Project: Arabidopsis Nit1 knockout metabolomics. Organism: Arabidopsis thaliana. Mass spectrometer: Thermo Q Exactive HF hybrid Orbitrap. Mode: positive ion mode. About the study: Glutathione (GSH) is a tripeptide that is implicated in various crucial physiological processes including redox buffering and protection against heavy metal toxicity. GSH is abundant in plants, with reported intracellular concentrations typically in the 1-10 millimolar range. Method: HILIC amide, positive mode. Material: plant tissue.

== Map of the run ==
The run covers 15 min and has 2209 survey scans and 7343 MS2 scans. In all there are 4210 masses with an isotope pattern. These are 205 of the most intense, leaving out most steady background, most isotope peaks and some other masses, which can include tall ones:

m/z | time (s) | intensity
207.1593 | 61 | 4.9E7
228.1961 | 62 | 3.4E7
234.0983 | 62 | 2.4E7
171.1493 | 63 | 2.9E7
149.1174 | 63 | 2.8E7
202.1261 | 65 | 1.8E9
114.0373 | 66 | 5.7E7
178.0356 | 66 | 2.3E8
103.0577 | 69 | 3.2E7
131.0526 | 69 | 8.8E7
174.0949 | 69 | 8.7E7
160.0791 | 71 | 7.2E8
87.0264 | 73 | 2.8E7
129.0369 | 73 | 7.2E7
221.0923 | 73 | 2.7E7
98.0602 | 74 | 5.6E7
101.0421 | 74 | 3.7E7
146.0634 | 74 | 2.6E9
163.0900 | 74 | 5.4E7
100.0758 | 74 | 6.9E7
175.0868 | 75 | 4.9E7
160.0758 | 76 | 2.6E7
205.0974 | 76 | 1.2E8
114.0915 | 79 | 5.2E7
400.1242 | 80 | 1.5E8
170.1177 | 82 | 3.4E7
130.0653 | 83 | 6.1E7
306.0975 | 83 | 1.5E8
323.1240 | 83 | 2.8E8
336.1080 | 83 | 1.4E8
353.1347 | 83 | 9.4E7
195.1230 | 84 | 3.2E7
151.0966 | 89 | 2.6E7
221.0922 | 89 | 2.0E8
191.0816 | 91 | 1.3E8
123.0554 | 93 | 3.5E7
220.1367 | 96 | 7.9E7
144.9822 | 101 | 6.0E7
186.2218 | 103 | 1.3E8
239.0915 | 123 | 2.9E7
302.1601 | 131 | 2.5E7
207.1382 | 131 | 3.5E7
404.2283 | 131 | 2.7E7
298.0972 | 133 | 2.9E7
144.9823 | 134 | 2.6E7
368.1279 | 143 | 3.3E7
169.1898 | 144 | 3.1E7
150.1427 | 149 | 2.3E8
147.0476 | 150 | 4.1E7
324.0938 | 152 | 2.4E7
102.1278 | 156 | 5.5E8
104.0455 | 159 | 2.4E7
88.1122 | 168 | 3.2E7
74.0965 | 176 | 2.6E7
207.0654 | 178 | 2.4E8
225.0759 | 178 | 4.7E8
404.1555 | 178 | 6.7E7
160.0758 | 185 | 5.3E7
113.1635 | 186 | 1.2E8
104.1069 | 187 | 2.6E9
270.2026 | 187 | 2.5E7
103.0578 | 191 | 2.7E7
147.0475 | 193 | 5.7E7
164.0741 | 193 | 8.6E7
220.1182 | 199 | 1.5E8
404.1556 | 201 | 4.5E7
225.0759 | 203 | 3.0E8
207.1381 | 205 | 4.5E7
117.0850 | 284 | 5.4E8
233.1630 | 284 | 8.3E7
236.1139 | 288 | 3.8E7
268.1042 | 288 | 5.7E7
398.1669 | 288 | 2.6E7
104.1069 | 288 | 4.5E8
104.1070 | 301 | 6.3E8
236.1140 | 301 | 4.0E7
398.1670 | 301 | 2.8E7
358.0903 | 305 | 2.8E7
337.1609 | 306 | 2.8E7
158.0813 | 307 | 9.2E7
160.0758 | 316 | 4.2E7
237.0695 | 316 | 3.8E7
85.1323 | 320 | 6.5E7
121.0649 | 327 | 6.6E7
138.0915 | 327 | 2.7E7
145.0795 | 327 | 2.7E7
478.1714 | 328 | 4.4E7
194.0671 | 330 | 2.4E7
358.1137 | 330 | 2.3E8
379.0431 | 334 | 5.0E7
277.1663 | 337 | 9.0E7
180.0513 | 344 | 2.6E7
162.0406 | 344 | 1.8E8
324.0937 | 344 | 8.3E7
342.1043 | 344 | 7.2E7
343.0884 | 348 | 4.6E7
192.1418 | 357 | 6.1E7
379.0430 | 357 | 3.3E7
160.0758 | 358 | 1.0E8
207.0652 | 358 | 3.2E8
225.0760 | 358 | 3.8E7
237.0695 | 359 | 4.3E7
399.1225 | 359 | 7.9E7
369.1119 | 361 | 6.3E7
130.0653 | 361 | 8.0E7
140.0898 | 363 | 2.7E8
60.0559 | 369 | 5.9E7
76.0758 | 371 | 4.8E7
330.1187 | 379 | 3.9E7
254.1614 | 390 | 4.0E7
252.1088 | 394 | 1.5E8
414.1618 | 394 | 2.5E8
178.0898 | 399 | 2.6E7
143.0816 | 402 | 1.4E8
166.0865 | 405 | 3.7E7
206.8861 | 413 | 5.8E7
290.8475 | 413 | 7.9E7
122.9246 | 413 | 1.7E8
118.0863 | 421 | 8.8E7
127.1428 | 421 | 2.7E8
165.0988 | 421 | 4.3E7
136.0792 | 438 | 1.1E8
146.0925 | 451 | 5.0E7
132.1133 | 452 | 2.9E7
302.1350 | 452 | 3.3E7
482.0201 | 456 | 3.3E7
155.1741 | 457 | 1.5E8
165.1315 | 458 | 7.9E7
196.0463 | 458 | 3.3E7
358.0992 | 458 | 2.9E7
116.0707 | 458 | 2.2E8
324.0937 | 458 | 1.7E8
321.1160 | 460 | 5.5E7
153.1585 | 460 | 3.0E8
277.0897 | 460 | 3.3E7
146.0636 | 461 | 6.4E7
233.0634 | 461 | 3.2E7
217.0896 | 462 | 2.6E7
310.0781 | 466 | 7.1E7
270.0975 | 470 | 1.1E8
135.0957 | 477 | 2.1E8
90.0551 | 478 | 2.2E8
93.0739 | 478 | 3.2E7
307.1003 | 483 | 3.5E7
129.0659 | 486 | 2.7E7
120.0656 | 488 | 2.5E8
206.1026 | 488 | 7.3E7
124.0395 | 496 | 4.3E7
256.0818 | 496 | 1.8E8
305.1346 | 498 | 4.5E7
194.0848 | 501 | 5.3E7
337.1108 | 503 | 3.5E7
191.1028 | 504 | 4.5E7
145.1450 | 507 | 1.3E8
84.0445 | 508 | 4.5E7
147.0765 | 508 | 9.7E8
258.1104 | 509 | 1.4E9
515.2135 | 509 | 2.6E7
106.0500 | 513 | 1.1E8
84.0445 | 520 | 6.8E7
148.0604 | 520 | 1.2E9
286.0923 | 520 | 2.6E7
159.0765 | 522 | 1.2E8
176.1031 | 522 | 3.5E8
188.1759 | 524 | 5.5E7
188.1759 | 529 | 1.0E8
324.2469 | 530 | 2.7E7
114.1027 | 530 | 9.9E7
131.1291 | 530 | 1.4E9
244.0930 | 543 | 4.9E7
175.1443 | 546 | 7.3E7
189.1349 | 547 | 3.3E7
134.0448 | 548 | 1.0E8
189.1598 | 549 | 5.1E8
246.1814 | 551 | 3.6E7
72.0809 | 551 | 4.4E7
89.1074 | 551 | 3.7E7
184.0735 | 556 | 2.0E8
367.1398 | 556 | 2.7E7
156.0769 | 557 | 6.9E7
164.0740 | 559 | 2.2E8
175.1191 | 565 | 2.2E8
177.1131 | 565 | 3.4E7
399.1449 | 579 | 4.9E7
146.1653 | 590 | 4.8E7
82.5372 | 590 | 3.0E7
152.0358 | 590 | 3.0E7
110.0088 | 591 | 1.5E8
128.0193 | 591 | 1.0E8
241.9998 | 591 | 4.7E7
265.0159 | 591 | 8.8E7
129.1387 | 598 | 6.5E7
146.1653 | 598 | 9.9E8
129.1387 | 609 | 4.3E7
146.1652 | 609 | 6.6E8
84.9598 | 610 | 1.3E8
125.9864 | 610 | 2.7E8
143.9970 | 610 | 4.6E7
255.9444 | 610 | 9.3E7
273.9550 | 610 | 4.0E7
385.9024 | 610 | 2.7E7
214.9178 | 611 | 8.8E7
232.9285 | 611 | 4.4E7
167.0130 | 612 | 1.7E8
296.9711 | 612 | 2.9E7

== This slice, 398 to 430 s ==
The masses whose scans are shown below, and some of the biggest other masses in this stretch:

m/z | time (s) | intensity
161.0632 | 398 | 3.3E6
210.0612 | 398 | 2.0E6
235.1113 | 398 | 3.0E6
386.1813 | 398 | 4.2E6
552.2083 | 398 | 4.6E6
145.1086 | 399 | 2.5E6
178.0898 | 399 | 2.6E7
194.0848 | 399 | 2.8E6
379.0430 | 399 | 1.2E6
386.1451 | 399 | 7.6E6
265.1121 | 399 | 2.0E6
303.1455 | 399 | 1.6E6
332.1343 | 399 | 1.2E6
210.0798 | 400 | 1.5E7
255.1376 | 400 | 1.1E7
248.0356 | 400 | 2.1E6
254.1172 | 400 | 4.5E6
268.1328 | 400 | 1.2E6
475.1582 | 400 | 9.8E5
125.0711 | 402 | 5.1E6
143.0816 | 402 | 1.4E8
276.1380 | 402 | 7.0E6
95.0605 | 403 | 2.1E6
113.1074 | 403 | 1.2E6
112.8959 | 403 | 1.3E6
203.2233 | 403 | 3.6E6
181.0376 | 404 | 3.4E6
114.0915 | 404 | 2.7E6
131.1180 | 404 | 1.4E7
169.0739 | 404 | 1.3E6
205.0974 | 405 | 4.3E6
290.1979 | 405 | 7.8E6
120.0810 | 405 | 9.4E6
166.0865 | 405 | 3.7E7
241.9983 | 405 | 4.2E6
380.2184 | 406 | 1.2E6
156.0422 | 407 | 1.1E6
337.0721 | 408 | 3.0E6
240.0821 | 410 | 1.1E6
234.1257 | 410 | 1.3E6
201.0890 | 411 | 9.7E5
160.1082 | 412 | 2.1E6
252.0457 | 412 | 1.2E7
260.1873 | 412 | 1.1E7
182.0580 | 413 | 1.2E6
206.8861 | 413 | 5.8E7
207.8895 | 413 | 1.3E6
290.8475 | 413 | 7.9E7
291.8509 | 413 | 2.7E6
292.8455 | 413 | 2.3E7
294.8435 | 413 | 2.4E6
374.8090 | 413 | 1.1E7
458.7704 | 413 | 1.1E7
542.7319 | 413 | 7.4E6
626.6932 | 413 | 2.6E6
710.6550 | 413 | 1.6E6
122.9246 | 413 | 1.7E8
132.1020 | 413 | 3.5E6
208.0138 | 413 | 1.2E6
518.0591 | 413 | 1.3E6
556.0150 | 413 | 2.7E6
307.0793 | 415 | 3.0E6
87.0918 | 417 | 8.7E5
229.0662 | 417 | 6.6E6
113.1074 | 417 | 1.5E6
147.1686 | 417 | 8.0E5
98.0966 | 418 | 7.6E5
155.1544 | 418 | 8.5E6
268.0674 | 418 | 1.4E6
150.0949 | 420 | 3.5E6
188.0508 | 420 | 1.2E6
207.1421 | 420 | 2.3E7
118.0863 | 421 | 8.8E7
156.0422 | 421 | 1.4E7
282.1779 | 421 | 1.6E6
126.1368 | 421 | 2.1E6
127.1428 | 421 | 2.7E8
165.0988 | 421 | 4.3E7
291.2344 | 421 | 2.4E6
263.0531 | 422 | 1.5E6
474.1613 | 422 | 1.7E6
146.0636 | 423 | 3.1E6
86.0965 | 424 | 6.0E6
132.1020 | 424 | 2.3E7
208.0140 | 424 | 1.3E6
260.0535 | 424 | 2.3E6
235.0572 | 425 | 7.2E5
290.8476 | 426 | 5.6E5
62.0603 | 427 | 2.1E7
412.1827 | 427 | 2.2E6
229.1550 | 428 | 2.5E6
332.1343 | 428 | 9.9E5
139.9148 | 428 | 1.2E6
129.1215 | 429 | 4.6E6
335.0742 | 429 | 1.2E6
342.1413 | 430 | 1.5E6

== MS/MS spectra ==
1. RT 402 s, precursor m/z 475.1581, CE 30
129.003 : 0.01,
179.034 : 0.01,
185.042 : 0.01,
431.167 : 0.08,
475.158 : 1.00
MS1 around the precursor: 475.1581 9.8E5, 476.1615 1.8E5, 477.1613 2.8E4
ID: Ion formula C22H28NaO10+; adduct and structure open. Confidence 0.92.
Fragment ions:
  475.158: C22H28NaO10+ (precursor)
  431.167: C21H28NaO8+ (CO2 lost)
  185.042: C6H10NaO5+
  179.034: C9H7O4+

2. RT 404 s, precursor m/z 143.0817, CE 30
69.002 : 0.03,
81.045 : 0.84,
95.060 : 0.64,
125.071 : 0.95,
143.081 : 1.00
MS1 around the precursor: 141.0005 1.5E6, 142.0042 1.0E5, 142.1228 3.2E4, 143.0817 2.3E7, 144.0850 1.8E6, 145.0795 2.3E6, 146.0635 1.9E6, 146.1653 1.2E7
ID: Ion C6H11N2O2+, likely [M+H]+ of C6H10N2O2; structure open. Confidence 0.98.
Fragment ions:
  143.081: C6H11N2O2+ (precursor)
  125.071: C6H9N2O+ (H2O lost)
  95.060: C5H7N2+ (CH4O2 lost)
  81.045: C4H5N2+ (C2H6O2 lost)

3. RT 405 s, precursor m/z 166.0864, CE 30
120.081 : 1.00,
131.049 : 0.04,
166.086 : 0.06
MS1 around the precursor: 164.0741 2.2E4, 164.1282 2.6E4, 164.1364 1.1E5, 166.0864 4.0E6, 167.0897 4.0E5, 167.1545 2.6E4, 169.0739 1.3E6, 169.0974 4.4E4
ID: Putatively Phenylalanine (C9H11NO2, [M+H]+): c1ccc(CC(N)C(=O)O)cc1 Stereochemistry is not determined.
Fragment ions:
  166.086: C9H12NO2+ (precursor)
  131.049: C9H7O+ (H2O + NH3 lost)
  120.081: C8H10N+ (CH2O2 lost)

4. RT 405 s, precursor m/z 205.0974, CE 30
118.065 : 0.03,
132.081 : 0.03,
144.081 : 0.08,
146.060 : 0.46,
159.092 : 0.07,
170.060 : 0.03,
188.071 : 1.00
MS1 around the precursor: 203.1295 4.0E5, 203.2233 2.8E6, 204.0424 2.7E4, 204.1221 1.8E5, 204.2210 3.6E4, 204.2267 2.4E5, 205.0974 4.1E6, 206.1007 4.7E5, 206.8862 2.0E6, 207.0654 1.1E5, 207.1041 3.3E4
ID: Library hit: Tryptophan; C11H12N2O2; [M+H]+; NC(Cc1c[nH]c2ccccc12)C(=O)O. Could also be O=C(O)CNCc1c[nH]c2ccccc12.
Fragment ions:
  188.071: C11H10NO2+ (NH3 lost)
  170.060: C11H8NO+ (H2O + NH3 lost)
  159.092: C10H11N2+ (CH2O2 lost)
  146.060: C9H8NO+ (C2H5NO lost)
  144.081: C10H10N+ (CH3NO2 lost)
  132.081: C9H10N+ (C2H3NO2 lost)
  118.065: C8H8N+ (C3H5NO2 lost)

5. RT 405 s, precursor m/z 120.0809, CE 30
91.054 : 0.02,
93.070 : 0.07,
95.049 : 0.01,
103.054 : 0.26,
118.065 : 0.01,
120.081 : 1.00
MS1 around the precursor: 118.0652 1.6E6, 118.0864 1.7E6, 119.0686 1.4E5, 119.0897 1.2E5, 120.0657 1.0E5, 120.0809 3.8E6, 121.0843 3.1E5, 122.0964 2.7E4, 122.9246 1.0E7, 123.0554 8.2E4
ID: Appears at about the same time as scan 3, which has this ion among its fragments, so it may be a piece broken off in the ion source. From this scan alone: Ion formula C8H10N+; adduct and structure open. Confidence 1.00.
Fragment ions:
  120.081: C8H10N+ (precursor)
  103.054: C8H7+ (NH3 lost)
  93.070: C7H9+ (HCN lost)
  91.054: C7H7+ (CH3N lost)

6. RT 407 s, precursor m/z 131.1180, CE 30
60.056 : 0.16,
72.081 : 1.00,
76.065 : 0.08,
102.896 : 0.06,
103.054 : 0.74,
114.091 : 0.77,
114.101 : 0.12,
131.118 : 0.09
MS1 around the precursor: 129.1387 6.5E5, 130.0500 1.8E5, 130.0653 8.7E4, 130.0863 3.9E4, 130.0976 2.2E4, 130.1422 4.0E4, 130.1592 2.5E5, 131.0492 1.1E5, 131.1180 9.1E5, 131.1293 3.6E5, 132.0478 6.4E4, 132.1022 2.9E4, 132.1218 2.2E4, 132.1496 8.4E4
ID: [M+H]+ of C6H14N2O, probably N-acetylputrescine, CC(=O)NCCCCN. Confidence 0.77. Class: Carboximidic acids and derivatives.
Structure candidates for C6H14N2O [M+H]+, most likely first:
  N-acetylputrescine, CC(=O)NCCCCN (0.77)
  something else (0.23)
Fragment ions:
  131.118: C6H15N2O+ (precursor)
  114.091: C6H12NO+ (NH3 lost)
  72.081: C4H10N+ (piece *CCCCN)

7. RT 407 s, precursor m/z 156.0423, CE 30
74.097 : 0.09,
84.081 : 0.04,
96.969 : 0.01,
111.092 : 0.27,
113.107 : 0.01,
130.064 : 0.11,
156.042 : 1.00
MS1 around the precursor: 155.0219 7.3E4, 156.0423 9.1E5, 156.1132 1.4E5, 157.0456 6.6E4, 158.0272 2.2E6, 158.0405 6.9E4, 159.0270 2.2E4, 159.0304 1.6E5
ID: No confident match or formula.

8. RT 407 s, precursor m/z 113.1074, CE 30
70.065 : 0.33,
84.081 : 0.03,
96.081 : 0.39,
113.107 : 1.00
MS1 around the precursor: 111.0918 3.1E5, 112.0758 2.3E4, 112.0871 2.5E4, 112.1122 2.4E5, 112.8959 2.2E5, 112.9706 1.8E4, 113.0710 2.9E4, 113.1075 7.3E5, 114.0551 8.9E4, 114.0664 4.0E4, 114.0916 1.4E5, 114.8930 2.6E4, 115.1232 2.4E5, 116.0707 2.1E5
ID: Ion C6H13N2+, likely [M+H]+ of C6H12N2; structure open. Confidence 0.71.
Fragment ions:
  113.107: C6H13N2+ (precursor)
  96.081: C6H10N+ (NH3 lost)
  84.081: C5H10N+ (CH3N lost)
  70.065: C4H8N+ (C2H5N lost)

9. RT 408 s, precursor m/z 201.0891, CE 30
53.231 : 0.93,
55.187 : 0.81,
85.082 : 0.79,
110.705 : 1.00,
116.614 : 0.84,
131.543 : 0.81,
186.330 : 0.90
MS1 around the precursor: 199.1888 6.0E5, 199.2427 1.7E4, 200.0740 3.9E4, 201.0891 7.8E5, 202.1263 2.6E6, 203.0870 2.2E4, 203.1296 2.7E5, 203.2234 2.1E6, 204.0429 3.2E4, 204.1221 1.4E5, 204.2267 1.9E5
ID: Best ion formula, uncertain: C11H14NaO2+. This ion alone may not settle the call. Some main peaks are unassigned, so the spectrum may be mixed.

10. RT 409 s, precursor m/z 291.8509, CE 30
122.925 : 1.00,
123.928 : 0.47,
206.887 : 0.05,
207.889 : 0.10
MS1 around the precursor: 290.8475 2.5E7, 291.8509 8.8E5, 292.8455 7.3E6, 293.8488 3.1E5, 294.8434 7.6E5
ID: Likely inorganic or metal-containing ion. Confidence 0.80.

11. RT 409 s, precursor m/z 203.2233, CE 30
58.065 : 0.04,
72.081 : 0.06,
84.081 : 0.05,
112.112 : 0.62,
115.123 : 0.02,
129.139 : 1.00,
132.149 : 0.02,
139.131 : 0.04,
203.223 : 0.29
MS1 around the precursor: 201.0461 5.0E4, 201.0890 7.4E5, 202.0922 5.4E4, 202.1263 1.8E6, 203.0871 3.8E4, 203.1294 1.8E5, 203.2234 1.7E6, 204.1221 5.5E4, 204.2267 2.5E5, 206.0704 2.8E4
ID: Ion C10H27N4+, likely [M+H]+ of C10H26N4; structure open. Confidence 0.99. Class: Organonitrogen compounds.
Fragment ions:
  203.223: C10H27N4+ (precursor)
  129.139: C7H17N2+ (C3H10N2 lost)
  84.081: C5H10N+
  72.081: C4H10N+
  58.065: C3H8N+

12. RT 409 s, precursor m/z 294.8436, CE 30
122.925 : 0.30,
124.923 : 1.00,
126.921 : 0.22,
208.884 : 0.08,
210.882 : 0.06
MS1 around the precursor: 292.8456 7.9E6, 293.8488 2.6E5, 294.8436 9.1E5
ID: Likely inorganic or metal-containing ion. Confidence 0.80.

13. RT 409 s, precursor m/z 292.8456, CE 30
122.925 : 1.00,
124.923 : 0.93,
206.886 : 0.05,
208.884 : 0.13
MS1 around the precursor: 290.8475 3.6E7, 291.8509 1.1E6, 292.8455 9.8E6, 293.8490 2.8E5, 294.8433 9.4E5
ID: Likely inorganic or metal-containing ion. Confidence 0.80.

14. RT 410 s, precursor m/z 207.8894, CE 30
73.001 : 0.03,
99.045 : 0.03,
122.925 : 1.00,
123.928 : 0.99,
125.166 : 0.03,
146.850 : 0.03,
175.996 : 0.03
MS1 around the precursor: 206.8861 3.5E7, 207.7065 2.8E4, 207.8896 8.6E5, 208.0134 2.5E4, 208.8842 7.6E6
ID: Likely inorganic or metal-containing ion. This scan alone may not settle the call. Confidence 0.78.

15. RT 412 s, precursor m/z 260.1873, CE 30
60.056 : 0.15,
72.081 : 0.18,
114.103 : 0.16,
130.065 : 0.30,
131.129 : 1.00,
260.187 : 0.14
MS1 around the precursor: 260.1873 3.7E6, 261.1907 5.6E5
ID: Ion C14H22N5+, likely [M+H]+ of C14H21N5; structure open. Confidence 0.85. Class: Indoles and derivatives.
Structure candidates for C14H21N5 [M+H]+, most likely first:
  N=C(N)NCCCCNCc1c[nH]c2ccccc12 (0.46)
  N=C(NCCCCN)NCc1c[nH]c2ccccc12 (0.08)
  N=C(N)N(CCCCN)Cc1c[nH]c2ccccc12 (in silico) (0.03)
  something else (0.43)
Fragment ions:
  260.187: C14H22N5+ (precursor)
  131.129: C5H15N4+
  130.065: C9H8N+
  114.103: C5H12N3+
  72.081: C4H10N+

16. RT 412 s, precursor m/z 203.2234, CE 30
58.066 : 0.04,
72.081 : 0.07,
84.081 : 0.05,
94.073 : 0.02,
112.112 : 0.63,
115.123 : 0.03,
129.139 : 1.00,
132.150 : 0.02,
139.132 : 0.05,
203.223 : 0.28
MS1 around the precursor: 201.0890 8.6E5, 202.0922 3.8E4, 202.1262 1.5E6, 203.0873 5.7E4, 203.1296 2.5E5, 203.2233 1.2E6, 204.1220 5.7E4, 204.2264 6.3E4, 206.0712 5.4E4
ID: Ion C10H27N4+, likely [M+H]+ of C10H26N4; structure open. Confidence 0.99. Class: Organonitrogen compounds.
Fragment ions:
  203.223: C10H27N4+ (precursor)
  129.139: C7H17N2+ (C3H10N2 lost)
  84.081: C5H10N+
  72.081: C4H10N+
  58.066: C3H8N+

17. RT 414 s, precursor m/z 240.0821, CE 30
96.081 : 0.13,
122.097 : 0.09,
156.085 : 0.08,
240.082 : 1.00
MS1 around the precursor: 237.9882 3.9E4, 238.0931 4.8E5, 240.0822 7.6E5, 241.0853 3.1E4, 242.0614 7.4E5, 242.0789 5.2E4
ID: [M+K]+ of C10H19NOS, probably 9-methanesulfinylnonanenitrile, C[S+]([O-])CCCCCCCCC#N. Confidence 0.88. Class: Sulfoxides. This ion alone may not settle the call.
Fragment ions:
  240.082: C10H19KNOS+ (precursor)
  156.085: C8H14NS+ (C2H5KO lost)
  122.097: C8H12N+
  96.081: C6H10N+ (piece *CCCCCC#N)

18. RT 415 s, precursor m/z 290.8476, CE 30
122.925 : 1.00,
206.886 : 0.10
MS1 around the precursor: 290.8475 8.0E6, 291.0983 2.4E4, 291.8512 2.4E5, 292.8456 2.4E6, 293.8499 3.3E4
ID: Likely inorganic or metal-containing ion. This scan alone may not settle the call. Confidence 0.78.

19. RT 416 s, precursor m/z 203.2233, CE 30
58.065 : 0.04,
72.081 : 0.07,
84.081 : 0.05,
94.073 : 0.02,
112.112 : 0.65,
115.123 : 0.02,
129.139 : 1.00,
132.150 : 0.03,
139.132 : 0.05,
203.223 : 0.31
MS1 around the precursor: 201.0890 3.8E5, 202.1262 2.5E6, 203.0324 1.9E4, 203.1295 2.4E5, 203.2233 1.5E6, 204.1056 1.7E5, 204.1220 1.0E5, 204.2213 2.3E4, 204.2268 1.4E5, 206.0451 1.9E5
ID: Ion C10H27N4+, likely [M+H]+ of C10H26N4; structure open. Confidence 0.99. Class: Organonitrogen compounds.
Fragment ions:
  203.223: C10H27N4+ (precursor)
  129.139: C7H17N2+ (C3H10N2 lost)
  84.081: C5H10N+
  72.081: C4H10N+
  58.065: C3H8N+

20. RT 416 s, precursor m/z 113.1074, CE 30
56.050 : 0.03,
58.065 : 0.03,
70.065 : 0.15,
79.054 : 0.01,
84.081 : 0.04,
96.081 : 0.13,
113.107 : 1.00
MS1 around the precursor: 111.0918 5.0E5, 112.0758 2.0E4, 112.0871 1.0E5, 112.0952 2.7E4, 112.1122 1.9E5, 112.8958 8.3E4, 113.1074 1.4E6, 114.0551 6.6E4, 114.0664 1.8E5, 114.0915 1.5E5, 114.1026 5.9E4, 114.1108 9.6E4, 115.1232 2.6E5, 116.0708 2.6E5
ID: Ion C6H13N2+, likely [M+H]+ of C6H12N2; structure open. Confidence 0.95.
Fragment ions:
  113.107: C6H13N2+ (precursor)
  96.081: C6H10N+ (NH3 lost)
  84.081: C5H10N+ (CH3N lost)
  70.065: C4H8N+ (C2H5N lost)
  58.065: C3H8N+ (C3H5N lost)
  56.050: C3H6N+ (C3H7N lost)

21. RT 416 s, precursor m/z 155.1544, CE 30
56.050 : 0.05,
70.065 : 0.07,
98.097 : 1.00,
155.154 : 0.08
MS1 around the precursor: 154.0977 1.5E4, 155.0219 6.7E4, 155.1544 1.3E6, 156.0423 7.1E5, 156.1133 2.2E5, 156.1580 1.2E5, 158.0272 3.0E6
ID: Ion C9H19N2+, likely [M+H]+ of C9H18N2; structure open. Confidence 0.94.
Structure candidates for C9H18N2 [M+H]+, most likely first:
  N,N'-bis(prop-2-enyl)propane-1,3-diamine, C=CCNCCCNCC=C (0.25)
  something else (0.75)
Fragment ions:
  155.154: C9H19N2+ (precursor)
  98.097: C6H12N+ (C3H7N lost)
  70.065: C4H8N+ (C5H11N lost)
  56.050: C3H6N+ (C6H13N lost)

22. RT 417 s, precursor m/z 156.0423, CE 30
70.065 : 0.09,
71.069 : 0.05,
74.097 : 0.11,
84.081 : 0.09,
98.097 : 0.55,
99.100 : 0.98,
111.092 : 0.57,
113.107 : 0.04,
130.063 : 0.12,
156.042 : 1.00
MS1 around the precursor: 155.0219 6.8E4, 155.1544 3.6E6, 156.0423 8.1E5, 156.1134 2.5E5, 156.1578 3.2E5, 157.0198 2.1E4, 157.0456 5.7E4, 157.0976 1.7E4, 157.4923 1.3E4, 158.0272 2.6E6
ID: Unassigned.

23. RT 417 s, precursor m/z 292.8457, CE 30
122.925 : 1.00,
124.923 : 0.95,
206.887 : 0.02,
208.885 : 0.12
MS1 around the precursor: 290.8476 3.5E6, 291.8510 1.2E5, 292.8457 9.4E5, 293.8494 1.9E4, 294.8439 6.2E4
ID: Likely inorganic or metal-containing ion. Confidence 0.80.

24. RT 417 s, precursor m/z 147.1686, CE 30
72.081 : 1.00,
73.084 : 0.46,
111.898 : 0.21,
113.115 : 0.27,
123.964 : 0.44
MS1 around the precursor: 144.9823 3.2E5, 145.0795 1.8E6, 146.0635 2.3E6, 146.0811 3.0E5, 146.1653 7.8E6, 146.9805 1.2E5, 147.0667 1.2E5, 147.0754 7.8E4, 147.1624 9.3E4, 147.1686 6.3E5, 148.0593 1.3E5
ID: Ion formula C7H20N3+; adduct and structure open. What was isolated is the M+1 isotope of that ion.

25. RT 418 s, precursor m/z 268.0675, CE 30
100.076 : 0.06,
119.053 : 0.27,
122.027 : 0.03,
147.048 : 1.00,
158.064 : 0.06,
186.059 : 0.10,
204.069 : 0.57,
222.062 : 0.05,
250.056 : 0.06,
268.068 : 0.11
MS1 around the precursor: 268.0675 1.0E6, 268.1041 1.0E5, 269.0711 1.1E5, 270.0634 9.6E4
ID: Ion C9H18NO4S2+, likely [M+H]+ of C9H17NO4S2; structure open. Confidence 0.99.
Fragment ions:
  268.068: C9H18NO4S2+ (precursor)
  250.056: C9H16NO3S2+ (H2O lost)
  222.062: C8H16NO2S2+ (CH2O2 lost)
  204.069: C8H14NO3S+ (CH4OS lost)
  186.059: C8H12NO2S+
  158.064: C7H12NOS+
  147.048: C6H11O2S+
  119.053: C5H11OS+
  100.076: C5H10NO+

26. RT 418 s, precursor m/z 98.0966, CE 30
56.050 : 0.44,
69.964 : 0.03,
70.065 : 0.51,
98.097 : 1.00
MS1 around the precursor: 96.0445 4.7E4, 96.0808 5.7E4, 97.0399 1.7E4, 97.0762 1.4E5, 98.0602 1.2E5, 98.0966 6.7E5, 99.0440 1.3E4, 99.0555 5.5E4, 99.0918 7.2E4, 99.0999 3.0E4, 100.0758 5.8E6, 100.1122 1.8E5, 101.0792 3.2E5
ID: Elutes with scan 21, whose fragments include this mass, so it may be a piece formed before the scan. From this scan alone: Ion formula C6H12N+; adduct and structure open. Confidence 1.00.
Fragment ions:
  98.097: C6H12N+ (precursor)
  70.065: C4H8N+ (C2H4 lost)
  56.050: C3H6N+ (C3H6 lost)

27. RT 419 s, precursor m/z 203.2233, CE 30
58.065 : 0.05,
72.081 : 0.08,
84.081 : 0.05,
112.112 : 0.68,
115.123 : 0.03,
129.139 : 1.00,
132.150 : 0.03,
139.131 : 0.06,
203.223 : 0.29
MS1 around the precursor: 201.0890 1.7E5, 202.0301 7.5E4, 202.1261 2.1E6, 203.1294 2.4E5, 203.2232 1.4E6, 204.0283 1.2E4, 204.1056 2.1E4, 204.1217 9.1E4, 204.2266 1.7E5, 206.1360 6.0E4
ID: Ion C10H27N4+, likely [M+H]+ of C10H26N4; structure open. Confidence 0.99. Class: Organonitrogen compounds.
Fragment ions:
  203.223: C10H27N4+ (precursor)
  129.139: C7H17N2+ (C3H10N2 lost)
  84.081: C5H10N+
  72.081: C4H10N+
  58.065: C3H8N+

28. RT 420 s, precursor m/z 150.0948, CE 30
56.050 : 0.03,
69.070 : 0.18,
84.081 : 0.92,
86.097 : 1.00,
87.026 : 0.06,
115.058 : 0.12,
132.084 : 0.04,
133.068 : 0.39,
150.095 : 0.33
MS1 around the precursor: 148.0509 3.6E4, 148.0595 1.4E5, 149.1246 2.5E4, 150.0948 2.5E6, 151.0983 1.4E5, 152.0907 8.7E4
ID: Ion C6H16NOS+, likely [M+H]+ of C6H15NOS; structure open. Confidence 0.99.
Structure candidates for C6H15NOS [M+H]+, most likely first:
  5-methylsulfinylpentan-1-amine, CS(=O)CCCCCN (0.32)
  something else (0.68)
Fragment ions:
  150.095: C6H16NOS+ (precursor)
  133.068: C6H13OS+ (NH3 lost)
  115.058: C6H11S+ (H2O + NH3 lost)
  87.026: C4H7S+
  86.097: C5H12N+ (CH4OS lost)
  84.081: C5H10N+
  69.070: C5H9+

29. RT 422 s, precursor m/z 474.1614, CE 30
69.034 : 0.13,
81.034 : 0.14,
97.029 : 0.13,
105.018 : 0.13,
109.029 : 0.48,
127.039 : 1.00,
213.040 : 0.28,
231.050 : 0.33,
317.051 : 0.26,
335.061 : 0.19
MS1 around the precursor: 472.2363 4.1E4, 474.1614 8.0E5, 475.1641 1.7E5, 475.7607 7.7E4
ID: Ion formula C20H28NO12+; adduct and structure open. Confidence 1.00.
Fragment ions:
  335.061: C12H15O11+
  317.051: C12H13O10+
  231.050: C9H11O7+
  213.040: C9H9O6+
  127.039: C6H7O3+
  109.029: C6H5O2+
  105.018: C3H5O4+
  97.029: C5H5O2+
  81.034: C5H5O+
  69.034: C4H5O+

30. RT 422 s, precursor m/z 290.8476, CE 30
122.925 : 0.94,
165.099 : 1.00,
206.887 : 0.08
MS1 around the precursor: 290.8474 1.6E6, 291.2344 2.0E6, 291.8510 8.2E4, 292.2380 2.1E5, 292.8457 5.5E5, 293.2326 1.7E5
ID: Likely inorganic or metal-containing ion. This scan alone may not settle the call. Confidence 0.78. The spectrum may be mixed.

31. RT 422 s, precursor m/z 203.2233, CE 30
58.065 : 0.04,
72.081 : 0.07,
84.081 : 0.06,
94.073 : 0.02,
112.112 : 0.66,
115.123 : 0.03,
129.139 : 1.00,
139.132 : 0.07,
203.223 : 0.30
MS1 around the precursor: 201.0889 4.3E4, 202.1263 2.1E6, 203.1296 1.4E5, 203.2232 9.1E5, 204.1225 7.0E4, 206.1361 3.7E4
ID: Ion C10H27N4+, likely [M+H]+ of C10H26N4; structure open. Confidence 0.99. Class: Organonitrogen compounds.
Fragment ions:
  203.223: C10H27N4+ (precursor)
  129.139: C7H17N2+ (C3H10N2 lost)
  84.081: C5H10N+
  72.081: C4H10N+
  58.065: C3H8N+

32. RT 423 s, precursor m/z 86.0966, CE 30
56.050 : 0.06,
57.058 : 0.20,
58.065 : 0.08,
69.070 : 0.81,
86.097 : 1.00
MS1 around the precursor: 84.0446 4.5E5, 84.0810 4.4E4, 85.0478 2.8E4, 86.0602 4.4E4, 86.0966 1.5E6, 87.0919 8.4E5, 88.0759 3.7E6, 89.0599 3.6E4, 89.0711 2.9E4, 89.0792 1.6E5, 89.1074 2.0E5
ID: Ion formula C5H12N+; adduct and structure open. May be an in-source fragment. Confidence 1.00.
Fragment ions:
  86.097: C5H12N+ (precursor)
  69.070: C5H9+ (NH3 lost)
  58.065: C3H8N+ (C2H4 lost)
  56.050: C3H6N+ (C2H6 lost)

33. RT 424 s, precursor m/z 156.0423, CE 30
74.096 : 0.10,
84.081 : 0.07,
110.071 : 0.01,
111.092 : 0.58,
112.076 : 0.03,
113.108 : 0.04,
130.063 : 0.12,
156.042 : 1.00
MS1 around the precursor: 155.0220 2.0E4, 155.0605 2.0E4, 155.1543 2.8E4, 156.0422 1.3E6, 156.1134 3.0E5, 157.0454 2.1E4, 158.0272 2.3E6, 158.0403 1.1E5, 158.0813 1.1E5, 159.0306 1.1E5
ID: No annotation.

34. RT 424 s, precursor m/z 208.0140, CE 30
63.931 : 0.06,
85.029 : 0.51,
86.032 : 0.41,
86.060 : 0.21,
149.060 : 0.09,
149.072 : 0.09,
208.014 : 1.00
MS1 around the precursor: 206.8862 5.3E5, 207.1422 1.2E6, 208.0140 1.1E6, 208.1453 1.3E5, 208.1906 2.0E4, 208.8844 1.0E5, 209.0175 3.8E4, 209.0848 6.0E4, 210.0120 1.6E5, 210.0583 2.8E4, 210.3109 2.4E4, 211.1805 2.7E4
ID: No confident match or formula.

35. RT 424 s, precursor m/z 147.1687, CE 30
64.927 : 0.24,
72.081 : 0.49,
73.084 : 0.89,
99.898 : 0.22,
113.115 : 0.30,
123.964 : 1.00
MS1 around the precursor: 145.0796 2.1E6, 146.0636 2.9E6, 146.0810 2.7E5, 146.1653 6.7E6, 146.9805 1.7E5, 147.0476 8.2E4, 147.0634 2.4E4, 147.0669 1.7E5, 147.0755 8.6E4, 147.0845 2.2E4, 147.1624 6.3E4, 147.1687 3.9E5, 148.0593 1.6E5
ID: Ion formula C7H20N3+; adduct and structure open. What was isolated is the M+1 isotope of that ion. The spectrum may be mixed.

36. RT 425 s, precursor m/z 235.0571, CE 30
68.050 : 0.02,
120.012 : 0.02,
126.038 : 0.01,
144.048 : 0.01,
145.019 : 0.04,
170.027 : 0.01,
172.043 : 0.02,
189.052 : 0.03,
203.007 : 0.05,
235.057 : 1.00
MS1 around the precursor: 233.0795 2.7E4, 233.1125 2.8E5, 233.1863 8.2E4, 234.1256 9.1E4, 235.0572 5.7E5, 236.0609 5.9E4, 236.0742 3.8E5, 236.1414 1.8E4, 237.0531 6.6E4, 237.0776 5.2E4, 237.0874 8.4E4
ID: Formula only (level 4): C8H14N2O2S2, [M+H]+.
Fragment ions:
  235.057: C8H15N2O2S2+ (precursor)
  203.007: C7H9NO2S2+•
  189.052: C7H13N2S2+ (CH2O2 lost)
  172.043: C7H10NO2S+ (CH5NS lost)
  170.027: C7H8NO2S+
  144.048: C6H10NOS+ (C2H5NOS lost)
  126.038: C6H8NS+
  120.012: C3H6NO2S+
  68.050: C4H6N+

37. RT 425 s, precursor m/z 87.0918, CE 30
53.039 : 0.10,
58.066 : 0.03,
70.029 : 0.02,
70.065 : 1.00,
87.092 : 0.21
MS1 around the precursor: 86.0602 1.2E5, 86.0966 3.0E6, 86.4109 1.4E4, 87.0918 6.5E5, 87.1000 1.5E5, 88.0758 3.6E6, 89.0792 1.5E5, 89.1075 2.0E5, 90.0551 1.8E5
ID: Ion C4H11N2+, likely [M+H]+ of C4H10N2; structure open. This scan alone may not settle the call. Confidence 0.78.
Structure candidates for C4H10N2 [M+H]+, most likely first:
  2-methylcyclopropane-1,1-diamine, CC1CC1(N)N (0.12)
  3-iminobutan-2-amine, CC(=N)C(C)N (0.06)
  1-imino-2-methylpropan-2-amine, CC(C)(N)C=N (0.05)
  something else (0.77)
Fragment ions:
  87.092: C4H11N2+ (precursor)
  70.065: C4H8N+ (NH3 lost)

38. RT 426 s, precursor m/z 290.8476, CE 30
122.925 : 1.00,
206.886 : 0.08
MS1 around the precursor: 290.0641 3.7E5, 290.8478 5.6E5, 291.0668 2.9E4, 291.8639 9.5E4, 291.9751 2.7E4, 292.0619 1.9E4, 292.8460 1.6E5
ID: Likely inorganic or metal-containing ion. This scan alone may not settle the call. Confidence 0.78.

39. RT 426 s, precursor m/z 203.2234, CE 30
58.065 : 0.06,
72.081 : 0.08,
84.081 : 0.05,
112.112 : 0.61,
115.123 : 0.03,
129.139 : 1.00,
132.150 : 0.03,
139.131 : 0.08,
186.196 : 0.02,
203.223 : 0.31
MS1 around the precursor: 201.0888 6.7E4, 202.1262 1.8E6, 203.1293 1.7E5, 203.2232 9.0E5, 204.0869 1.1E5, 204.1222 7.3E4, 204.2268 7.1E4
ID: Ion C10H27N4+, likely [M+H]+ of C10H26N4; structure open. Confidence 0.99.
Fragment ions:
  203.223: C10H27N4+ (precursor)
  129.139: C7H17N2+ (C3H10N2 lost)
  84.081: C5H10N+
  72.081: C4H10N+
  58.065: C3H8N+

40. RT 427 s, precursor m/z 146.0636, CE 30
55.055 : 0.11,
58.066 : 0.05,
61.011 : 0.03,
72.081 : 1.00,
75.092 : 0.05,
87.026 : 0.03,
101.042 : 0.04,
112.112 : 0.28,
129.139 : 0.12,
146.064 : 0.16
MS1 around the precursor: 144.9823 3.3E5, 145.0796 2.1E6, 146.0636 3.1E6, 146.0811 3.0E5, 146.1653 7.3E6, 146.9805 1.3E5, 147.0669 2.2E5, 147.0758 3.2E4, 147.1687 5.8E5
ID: Ion C6H12NOS+, likely [M+H]+ of C6H11NOS; structure open. Confidence 0.90. The spectrum may be mixed.
Structure candidates for C6H11NOS [M+H]+, most likely first:
  2-propan-2-yl-1,3-thiazolidin-4-one, CC(C)C1NC(=O)CS1 (0.07)
  6,6-dimethylthiomorpholin-3-one, CC1(C)CNC(=O)CS1 (0.05)
  2-propyl-1,3-thiazolidin-4-one, CCCC1NC(=O)CS1 (0.04)
  something else (0.84)
Fragment ions:
  146.064: C6H12NOS+ (precursor)
  101.042: C5H9S+ (CH3NO lost)
  72.081: C4H10N+ (C2H2OS lost)
  58.066: C3H8N+ (C3H4OS lost)
  55.055: C4H7+ (C2H5NOS lost)

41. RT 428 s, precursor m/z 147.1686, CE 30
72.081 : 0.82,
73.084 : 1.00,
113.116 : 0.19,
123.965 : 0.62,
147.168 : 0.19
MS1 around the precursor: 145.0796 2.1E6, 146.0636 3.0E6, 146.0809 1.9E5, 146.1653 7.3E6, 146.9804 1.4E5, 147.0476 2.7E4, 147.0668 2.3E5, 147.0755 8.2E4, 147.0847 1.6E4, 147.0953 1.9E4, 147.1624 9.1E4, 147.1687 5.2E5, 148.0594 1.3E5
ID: Ion formula C7H20N3+; adduct and structure open. What was isolated is the M+1 isotope of that ion. The spectrum may be mixed.

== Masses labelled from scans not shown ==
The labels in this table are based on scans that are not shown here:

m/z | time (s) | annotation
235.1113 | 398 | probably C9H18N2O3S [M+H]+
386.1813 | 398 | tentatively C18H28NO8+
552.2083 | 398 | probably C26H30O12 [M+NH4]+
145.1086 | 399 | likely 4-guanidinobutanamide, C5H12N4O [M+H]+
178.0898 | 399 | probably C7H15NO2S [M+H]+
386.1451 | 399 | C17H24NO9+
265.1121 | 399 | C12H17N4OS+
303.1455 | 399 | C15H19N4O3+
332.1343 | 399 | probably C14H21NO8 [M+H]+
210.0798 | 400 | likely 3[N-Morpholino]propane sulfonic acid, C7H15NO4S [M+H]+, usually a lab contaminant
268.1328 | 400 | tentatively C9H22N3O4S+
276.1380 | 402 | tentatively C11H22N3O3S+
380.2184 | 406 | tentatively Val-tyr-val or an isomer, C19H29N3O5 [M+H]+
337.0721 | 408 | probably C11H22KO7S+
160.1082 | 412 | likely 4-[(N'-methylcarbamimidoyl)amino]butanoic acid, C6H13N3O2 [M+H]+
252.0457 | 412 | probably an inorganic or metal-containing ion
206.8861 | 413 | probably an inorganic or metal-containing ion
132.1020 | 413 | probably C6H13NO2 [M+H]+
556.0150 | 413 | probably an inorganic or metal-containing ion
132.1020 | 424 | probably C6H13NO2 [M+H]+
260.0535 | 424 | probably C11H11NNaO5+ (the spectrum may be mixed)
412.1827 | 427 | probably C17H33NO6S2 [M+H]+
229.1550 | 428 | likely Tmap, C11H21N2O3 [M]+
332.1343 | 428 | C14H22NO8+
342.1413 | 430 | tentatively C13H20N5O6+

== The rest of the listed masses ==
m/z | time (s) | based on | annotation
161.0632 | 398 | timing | probably [M+H-NH3]+ of the molecule that gives 178.0898 (C7H15NO2S)
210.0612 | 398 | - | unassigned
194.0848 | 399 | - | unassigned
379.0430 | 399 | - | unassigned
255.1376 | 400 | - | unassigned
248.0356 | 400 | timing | probably [M+K]+ of the molecule that gives 210.0798 (likely 3[N-Morpholino]propane sulfonic acid), usually a lab contaminant
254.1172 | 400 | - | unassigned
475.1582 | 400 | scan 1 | C22H28NaO10+
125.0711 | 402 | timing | probably [M+H-H2O]+ of the molecule that gives 143.0816 (C6H10N2O2)
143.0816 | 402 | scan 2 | probably C6H10N2O2 [M+H]+
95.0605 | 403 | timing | probably an in-source fragment of the molecule that gives 143.0816 (C6H10N2O2)
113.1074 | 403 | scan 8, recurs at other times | probably C6H12N2 [M+H]+ (perhaps background, or a peak's tail)
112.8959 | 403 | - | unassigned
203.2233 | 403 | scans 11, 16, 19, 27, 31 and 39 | probably C10H26N4 [M+H]+
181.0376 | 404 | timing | probably [M+K]+ of the molecule that gives 143.0816 (C6H10N2O2)
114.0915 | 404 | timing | probably [M+H-NH3]+ of the molecule that gives 131.1180 (likely N-acetylputrescine)
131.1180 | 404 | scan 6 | likely N-acetylputrescine, C6H14N2O [M+H]+
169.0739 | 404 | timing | probably [M+K]+ of the molecule that gives 131.1180 (likely N-acetylputrescine)
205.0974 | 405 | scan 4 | putatively Tryptophan or an isomer, C11H12N2O2 [M+H]+
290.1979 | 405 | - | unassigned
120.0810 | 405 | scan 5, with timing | C8H10N+, probably an in-source fragment of the molecule that gives 166.0865 (putatively Phenylalanine)
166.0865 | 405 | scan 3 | putatively Phenylalanine, C9H11NO2 [M+H]+
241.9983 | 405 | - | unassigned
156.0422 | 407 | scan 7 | unassigned
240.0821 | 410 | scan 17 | likely 9-methanesulfinylnonanenitrile, C10H19NOS [M+K]+
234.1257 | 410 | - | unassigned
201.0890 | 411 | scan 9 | tentatively C11H14NaO2+ (the spectrum may be mixed)
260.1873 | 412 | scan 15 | probably C14H21N5 [M+H]+
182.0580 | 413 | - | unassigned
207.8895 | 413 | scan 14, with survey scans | probably an isotope peak of 206.8861
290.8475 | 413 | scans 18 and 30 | probably an inorganic or metal-containing ion
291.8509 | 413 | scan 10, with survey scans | probably an isotope peak of 290.8475
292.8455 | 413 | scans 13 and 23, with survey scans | probably an isotope peak of 290.8475
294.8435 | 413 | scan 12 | probably an inorganic or metal-containing ion
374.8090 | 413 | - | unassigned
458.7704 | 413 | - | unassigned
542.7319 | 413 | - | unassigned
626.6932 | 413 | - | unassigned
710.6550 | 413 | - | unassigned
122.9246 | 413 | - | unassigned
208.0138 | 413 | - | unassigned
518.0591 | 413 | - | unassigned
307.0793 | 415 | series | likely an ethoxylated polymer, one of a series with steps of C2H4O
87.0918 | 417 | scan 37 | probably C4H10N2 [M+H]+
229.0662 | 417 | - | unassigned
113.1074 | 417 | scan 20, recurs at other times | probably C6H12N2 [M+H]+ (perhaps background, or a peak's tail)
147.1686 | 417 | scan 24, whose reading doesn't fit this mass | unassigned
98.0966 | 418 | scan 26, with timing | C6H12N+, probably an in-source fragment of the molecule that gives 155.1544 (C9H18N2)
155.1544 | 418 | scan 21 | probably C9H18N2 [M+H]+
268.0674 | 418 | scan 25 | probably C9H17NO4S2 [M+H]+
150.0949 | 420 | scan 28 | probably C6H15NOS [M+H]+
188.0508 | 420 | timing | probably [M+K]+ of the molecule that gives 150.0949 (C6H15NOS)
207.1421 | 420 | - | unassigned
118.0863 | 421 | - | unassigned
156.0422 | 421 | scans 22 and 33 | unassigned
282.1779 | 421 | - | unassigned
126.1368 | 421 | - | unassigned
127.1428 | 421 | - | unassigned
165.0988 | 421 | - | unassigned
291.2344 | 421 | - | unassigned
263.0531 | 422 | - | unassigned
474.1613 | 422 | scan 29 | C20H28NO12+
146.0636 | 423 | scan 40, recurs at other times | probably C6H11NOS [M+H]+ (the spectrum may be mixed) (perhaps background, or a peak's tail)
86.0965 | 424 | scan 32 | C5H12N+
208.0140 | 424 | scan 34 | unassigned
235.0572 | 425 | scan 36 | probably C8H14N2O2S2 [M+H]+
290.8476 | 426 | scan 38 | probably an inorganic or metal-containing ion
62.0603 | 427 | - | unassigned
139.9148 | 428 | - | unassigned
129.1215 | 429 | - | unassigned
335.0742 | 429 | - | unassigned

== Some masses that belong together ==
- At 399 s, 2 masses probably come from one molecule, C7H15NO2S: 178.0898 [M+H]+ and 161.0632 [M+H-NH3]+.
- At 400 s, 2 masses probably come from one molecule, likely 3[N-Morpholino]propane sulfonic acid (C7H15NO4S), usually a lab contaminant: 210.0798 [M+H]+ and 248.0356 [M+K]+.
- At 402 s, 4 masses probably come from one molecule, C6H10N2O2: 143.0816 [M+H]+, 181.0376 [M+K]+, 125.0711 [M+H-H2O]+ and 95.0605 fragment.
- At 404 s, 3 masses probably come from one molecule, likely N-acetylputrescine (C6H14N2O): 131.1180 [M+H]+, 169.0739 [M+K]+ and 114.0915 [M+H-NH3]+.
- At 405 s, 2 masses probably come from one molecule, putatively Phenylalanine (C9H11NO2): 166.0865 [M+H]+ and 120.0810 fragment.
- At 418 s, 2 masses probably come from one molecule, C9H18N2: 155.1544 [M+H]+ and 98.0966 fragment.
- At 420 s, 2 masses probably come from one molecule, C6H15NOS: 150.0949 [M+H]+ and 188.0508 [M+K]+.